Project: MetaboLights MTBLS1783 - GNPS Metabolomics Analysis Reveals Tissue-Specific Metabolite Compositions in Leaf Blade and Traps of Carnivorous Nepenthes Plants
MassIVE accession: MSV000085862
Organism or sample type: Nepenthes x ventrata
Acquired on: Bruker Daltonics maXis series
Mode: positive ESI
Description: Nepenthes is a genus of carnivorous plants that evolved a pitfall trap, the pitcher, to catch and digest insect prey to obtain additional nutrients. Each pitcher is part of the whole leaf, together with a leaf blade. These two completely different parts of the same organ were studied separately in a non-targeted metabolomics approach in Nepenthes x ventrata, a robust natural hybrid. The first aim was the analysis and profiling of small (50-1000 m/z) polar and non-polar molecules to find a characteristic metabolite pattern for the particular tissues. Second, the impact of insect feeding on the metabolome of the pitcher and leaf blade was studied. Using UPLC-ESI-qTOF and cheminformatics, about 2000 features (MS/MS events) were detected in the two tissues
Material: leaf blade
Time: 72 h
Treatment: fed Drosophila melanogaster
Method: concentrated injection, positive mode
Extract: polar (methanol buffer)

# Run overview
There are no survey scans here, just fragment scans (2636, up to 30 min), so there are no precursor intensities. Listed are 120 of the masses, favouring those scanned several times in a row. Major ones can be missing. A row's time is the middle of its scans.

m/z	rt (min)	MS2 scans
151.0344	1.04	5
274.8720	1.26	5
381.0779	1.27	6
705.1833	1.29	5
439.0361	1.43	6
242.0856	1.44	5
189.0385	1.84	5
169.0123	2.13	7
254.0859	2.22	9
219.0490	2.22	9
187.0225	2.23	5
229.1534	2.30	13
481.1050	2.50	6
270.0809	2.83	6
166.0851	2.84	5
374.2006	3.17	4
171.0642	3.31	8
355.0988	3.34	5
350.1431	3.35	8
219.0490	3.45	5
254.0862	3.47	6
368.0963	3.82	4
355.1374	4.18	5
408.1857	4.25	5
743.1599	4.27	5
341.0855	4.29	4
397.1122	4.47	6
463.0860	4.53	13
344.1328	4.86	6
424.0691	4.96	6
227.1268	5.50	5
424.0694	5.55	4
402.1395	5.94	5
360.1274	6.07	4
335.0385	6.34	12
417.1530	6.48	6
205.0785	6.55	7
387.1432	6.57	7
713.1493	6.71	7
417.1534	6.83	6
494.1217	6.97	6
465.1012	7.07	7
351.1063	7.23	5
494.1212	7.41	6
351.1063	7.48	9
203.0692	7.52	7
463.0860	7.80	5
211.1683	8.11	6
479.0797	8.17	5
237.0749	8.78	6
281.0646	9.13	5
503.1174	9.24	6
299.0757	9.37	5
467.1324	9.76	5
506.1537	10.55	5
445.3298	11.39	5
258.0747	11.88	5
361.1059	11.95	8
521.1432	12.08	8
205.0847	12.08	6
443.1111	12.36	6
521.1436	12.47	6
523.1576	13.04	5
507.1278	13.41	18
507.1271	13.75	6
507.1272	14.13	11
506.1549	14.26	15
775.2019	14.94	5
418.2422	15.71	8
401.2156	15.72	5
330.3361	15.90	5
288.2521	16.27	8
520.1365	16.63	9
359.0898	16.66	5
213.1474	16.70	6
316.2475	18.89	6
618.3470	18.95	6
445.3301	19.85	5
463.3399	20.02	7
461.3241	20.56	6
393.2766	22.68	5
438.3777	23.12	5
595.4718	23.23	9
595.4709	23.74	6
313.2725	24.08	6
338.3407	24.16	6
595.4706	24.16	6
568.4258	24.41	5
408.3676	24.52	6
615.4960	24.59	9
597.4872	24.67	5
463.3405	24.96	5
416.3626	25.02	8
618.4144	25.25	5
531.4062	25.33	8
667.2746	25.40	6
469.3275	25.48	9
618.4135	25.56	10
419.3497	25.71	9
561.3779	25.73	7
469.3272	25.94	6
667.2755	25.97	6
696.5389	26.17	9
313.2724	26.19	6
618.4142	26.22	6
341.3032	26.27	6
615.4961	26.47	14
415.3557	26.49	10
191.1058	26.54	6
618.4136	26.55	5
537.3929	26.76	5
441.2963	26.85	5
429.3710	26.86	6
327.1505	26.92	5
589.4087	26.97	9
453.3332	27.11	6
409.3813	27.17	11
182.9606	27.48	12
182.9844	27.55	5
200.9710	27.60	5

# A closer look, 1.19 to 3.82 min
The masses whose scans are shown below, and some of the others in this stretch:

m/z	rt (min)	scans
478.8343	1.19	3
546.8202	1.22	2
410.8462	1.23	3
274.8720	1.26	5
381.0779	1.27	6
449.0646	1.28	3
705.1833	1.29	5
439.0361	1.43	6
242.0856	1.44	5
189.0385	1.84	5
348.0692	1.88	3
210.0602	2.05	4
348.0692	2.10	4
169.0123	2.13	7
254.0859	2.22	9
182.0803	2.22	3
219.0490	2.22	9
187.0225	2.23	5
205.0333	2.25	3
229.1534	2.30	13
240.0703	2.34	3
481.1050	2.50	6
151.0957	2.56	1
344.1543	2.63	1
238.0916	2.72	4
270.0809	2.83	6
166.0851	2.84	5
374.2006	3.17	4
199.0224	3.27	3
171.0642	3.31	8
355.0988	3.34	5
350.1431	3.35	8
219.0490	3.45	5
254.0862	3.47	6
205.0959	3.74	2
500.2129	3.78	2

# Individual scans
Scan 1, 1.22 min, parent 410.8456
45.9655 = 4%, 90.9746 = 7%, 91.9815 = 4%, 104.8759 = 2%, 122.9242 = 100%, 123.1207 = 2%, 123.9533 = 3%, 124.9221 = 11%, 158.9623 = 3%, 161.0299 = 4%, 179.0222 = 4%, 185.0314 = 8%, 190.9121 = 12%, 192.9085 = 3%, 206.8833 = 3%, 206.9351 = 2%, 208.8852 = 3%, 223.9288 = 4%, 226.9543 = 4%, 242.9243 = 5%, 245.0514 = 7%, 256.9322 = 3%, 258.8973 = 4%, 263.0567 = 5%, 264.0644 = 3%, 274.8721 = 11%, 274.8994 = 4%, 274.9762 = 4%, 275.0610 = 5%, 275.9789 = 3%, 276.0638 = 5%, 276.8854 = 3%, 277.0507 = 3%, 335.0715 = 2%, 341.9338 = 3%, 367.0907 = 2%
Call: Likely inorganic or metal-containing ion. (p = 0.65)

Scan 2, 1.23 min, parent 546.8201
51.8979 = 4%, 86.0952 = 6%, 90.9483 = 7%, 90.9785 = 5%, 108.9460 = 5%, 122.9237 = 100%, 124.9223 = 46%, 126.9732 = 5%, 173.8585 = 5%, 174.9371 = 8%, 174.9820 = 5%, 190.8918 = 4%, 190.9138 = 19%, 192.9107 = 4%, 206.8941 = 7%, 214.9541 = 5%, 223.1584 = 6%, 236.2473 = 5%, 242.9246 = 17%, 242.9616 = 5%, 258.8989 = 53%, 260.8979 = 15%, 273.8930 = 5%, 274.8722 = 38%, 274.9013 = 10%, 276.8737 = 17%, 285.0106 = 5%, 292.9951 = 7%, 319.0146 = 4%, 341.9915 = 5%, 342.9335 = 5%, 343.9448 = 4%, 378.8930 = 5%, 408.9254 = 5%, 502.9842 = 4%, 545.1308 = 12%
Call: Likely inorganic or metal-containing ion. (p = 0.65)

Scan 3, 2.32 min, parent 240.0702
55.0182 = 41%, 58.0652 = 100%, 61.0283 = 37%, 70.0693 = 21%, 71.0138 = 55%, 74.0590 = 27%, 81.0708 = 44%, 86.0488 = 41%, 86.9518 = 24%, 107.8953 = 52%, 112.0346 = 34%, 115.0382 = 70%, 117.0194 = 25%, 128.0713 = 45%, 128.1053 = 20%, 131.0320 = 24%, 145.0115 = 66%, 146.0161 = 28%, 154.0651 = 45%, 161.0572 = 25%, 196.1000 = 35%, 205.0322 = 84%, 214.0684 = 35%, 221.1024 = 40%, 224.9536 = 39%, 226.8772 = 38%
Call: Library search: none. No confident formula. Fragments with one fitting formula: 61.0283 C2H5O2+, 58.0652 C3H8N+, 55.0182 C3H3O+.

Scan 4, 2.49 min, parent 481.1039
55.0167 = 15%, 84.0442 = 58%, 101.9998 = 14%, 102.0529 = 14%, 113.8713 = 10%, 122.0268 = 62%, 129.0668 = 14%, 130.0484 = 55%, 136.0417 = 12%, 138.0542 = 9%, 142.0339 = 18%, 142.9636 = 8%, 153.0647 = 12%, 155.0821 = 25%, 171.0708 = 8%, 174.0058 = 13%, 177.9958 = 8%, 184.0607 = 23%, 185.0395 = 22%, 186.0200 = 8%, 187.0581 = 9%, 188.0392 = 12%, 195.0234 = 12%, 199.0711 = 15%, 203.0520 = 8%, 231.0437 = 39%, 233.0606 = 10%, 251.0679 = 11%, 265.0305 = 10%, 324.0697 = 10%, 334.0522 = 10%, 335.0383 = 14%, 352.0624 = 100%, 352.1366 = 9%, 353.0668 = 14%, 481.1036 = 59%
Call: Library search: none. No confident formula. Losses from the precursor: C5H7NO3 to 352.0624. Fragments with one fitting formula: 84.0442 C4H6NO+. Commonly read as 84.0442 (glutamate or glutamine fragment), though other structures fit.

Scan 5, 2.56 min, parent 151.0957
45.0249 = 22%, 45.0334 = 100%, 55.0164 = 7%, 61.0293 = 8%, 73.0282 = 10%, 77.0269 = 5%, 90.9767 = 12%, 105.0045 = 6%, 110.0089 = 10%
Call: C6H15O4+; most likely C6H14O4 as [M+H]+. No structure assigned. (p = 0.87).
Structure candidates for C6H14O4 [M+H]+, most likely first:
  Triethylene glycol, OCCOCCOCCO 0.04
  1-ethoxy-2-(methoxymethoxy)ethanol, CCOC(O)COCOC 0.03
  1,3,3-trimethoxypropan-1-ol, COC(O)CC(OC)OC (in silico) 0.03
  other 0.90
Peaks:
  73.0282: C3H5O2+
  45.0334: C2H5O+

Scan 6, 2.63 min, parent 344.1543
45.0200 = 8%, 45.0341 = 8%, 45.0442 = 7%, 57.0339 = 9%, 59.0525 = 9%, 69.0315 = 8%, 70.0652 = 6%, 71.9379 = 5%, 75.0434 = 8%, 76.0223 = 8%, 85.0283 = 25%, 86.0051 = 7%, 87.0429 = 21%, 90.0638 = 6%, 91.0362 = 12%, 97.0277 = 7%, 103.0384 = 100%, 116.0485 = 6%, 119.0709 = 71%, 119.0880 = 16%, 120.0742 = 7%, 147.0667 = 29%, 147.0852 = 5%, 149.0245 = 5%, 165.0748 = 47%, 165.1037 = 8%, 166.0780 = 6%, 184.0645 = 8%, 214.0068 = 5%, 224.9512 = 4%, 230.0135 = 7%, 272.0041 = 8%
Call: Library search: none. No confident formula. Fragments with one fitting formula: 116.0485 C8H6N+, 103.0384 C4H7O3+, 85.0283 C4H5O2+, 75.0434 C3H7O2+, 70.0652 C4H8N+, 57.0339 C3H5O+.

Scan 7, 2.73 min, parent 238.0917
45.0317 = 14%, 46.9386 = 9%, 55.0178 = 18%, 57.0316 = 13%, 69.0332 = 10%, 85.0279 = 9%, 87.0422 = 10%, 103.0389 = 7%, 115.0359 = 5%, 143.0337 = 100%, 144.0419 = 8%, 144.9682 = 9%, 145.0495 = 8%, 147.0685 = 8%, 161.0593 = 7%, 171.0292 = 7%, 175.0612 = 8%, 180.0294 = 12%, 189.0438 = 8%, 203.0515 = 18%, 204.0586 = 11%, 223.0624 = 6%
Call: C8H16NO7+; most likely C8H12O7 as [M+NH4]+. No structure assigned. This scan alone may not settle the call. (p = 0.92).
Structure candidates for C8H12O7 [M+NH4]+, most likely first:
  dimethyl (2R)-2-(formyloxymethyl)-2-hydroxybutanedioate, COC(=O)CC(O)(COC=O)C(=O)OC 0.06
  dimethyl citrate, COC(=O)CC(O)(CC(=O)O)C(=O)OC 0.05
  other 0.89
Peaks:
  171.0292: C7H7O5+
  145.0495: C6H9O4+
  143.0337: C6H7O4+
  103.0389: C4H7O3+
  85.0279: C4H5O2+
  69.0332: C4H5O+
  55.0178: C3H3O+

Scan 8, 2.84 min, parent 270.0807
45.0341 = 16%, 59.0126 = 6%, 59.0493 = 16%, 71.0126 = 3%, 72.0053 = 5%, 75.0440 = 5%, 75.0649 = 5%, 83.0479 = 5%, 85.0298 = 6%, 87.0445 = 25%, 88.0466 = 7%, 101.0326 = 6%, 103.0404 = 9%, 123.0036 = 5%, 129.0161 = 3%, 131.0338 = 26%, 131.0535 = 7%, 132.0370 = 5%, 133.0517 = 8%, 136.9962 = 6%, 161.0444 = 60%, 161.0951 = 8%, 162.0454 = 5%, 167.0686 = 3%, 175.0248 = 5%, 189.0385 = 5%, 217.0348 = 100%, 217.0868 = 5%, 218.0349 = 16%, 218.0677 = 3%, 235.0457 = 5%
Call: C8H16NO9+; most likely C8H12O9 as [M+NH4]+. No structure assigned. (p = 0.90).
Peaks:
  189.0385: C7H9O6+
  161.0444: C6H9O5+
  131.0338: C5H7O4+
  87.0445: C4H7O2+
  75.0440: C3H7O2+
  59.0493: C3H7O+
  59.0126: C2H3O2+
  45.0341: C2H5O+

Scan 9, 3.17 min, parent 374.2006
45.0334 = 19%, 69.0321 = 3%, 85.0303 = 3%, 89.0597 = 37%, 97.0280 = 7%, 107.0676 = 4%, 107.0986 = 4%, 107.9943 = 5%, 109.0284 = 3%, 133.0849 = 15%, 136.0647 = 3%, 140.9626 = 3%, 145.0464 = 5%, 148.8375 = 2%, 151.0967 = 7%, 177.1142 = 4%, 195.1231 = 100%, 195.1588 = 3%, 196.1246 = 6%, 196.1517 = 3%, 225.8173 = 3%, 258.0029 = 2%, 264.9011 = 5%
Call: [M+NH4]+ of C14H28O10; probably OCCOCCOCCOCCOC1OC(CO)C(O)C(O)C1O or a near isomer. (p = 0.70).
Peaks:
  195.1231: C8H19O5+
  151.0967: C6H15O4+
  133.0849: C6H13O3+
  97.0280: C5H5O2+
  89.0597: C4H9O2+
  45.0334: C2H5O+

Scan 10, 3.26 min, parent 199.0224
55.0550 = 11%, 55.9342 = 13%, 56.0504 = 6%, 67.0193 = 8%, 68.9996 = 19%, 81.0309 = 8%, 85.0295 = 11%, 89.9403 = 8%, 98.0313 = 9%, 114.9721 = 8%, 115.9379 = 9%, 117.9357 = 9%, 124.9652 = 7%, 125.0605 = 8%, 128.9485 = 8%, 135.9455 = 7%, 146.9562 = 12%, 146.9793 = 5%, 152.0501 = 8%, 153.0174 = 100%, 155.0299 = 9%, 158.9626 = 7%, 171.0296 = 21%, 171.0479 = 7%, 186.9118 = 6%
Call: Tentative composition C8H7O6+. (p = 0.83).
Peaks:
  153.0174: C7H5O4+

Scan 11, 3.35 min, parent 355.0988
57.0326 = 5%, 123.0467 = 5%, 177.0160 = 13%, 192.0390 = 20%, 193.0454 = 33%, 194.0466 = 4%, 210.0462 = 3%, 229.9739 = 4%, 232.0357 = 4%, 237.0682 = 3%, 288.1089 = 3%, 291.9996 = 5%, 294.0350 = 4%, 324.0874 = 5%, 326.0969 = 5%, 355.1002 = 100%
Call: Tentative composition C14H20NaO9+.

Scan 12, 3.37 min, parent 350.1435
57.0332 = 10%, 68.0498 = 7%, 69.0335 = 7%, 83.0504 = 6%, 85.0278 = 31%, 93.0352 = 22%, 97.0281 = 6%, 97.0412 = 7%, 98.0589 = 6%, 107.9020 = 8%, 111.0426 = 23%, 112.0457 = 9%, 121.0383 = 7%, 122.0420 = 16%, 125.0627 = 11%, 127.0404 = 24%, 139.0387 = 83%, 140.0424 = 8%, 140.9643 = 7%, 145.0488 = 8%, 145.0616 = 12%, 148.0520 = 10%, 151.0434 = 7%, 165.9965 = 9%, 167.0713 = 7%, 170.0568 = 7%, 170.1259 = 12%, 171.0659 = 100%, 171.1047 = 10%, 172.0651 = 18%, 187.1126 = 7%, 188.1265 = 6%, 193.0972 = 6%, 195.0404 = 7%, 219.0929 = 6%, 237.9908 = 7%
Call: Ion formula C14H24NO9+; adduct and structure open.

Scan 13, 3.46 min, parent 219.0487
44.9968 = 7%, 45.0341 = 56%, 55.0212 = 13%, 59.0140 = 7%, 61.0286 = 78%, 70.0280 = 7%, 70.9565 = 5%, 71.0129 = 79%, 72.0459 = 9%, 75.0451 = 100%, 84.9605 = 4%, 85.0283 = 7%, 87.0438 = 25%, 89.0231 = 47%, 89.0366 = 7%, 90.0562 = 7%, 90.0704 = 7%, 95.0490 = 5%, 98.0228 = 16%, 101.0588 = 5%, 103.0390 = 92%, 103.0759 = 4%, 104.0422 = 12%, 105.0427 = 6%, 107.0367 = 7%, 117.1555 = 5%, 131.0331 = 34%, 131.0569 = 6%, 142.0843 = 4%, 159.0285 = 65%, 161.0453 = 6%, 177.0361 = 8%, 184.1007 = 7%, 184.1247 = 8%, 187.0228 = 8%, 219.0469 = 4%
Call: C8H11O7+; most likely C8H10O7 as [M+H]+. No structure assigned. (p = 0.87).
Peaks:
  219.0469: precursor
  187.0228: C7H7O6+
  159.0285: C6H7O5+
  131.0331: C5H7O4+
  103.0390: C4H7O3+
  101.0588: C5H9O2+
  95.0490: C6H7O+
  89.0231: C3H5O3+
  87.0438: C4H7O2+
  85.0283: C4H5O2+
  71.0129: C3H3O2+
  61.0286: C2H5O2+
  45.0341: C2H5O+
  44.9968: CHO2+

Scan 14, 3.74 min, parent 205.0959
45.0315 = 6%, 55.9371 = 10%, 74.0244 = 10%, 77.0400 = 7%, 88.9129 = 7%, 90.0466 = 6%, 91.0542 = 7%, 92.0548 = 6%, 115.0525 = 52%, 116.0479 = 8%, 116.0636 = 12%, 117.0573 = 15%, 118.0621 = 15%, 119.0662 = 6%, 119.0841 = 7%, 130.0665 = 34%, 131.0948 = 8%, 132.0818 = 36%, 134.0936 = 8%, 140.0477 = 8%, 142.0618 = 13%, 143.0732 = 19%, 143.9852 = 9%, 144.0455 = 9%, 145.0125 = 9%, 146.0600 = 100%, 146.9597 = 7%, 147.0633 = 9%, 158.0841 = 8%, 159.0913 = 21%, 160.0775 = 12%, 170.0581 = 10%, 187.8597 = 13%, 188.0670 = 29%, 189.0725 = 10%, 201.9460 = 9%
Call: Ion formula C11H13N2O2+; adduct and structure open. This scan alone may not settle the call.

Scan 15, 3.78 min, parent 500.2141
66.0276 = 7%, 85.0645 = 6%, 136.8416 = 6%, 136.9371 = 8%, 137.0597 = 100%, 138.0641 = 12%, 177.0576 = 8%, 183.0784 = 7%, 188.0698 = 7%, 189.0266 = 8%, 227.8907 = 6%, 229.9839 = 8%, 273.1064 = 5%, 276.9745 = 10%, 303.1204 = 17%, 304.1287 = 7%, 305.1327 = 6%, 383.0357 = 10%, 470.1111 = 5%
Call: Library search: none. No confident formula. Fragments with one fitting formula: 137.0597 C8H9O2+, 85.0645 C5H9O+.

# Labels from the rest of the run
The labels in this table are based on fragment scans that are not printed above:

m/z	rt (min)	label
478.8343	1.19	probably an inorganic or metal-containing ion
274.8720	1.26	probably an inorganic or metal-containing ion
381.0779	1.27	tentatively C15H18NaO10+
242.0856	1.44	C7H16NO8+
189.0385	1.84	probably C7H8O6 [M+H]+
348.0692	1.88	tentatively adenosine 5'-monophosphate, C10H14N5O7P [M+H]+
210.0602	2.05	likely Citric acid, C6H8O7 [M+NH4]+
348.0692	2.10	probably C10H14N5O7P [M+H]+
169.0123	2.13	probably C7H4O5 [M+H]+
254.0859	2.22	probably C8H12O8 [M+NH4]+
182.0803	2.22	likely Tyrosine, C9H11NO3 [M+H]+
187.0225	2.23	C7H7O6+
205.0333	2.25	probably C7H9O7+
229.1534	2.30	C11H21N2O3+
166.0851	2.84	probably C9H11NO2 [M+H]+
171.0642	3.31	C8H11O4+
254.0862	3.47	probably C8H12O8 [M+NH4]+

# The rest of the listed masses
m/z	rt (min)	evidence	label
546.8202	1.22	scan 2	probably an inorganic or metal-containing ion
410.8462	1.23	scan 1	probably an inorganic or metal-containing ion
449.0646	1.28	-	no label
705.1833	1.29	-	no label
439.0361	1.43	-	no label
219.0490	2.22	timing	probably [M+H-H2O]+ of the molecule that gives 254.0859 (C8H12O8)
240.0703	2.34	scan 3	no label
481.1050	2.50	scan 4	no label
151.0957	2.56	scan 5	probably C6H14O4 [M+H]+
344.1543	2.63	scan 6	no label
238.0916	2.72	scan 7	probably C8H12O7 [M+NH4]+
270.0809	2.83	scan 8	probably C8H12O9 [M+NH4]+
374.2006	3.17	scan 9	likely OCCOCCOCCOCCOC1OC(CO)C(O)C(O)C1O or an isomer, C14H28O10 [M+NH4]+, usually a lab contaminant
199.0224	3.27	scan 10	tentatively C8H7O6+
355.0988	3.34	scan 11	tentatively C14H20NaO9+
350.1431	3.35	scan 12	probably C14H24NO9+
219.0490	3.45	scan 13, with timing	probably [M+H-H2O]+ of the molecule that gives 254.0862 (C8H12O8)
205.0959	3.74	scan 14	probably C11H13N2O2+
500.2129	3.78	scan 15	no label

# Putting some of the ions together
- At 2.22 min, 2 masses probably come from one molecule, C8H12O8: 254.0859 [M+NH4]+ and 219.0490 [M+H-H2O]+.
- At 3.47 min, 2 masses probably come from one molecule, C8H12O8: 254.0862 [M+NH4]+ and 219.0490 [M+H-H2O]+.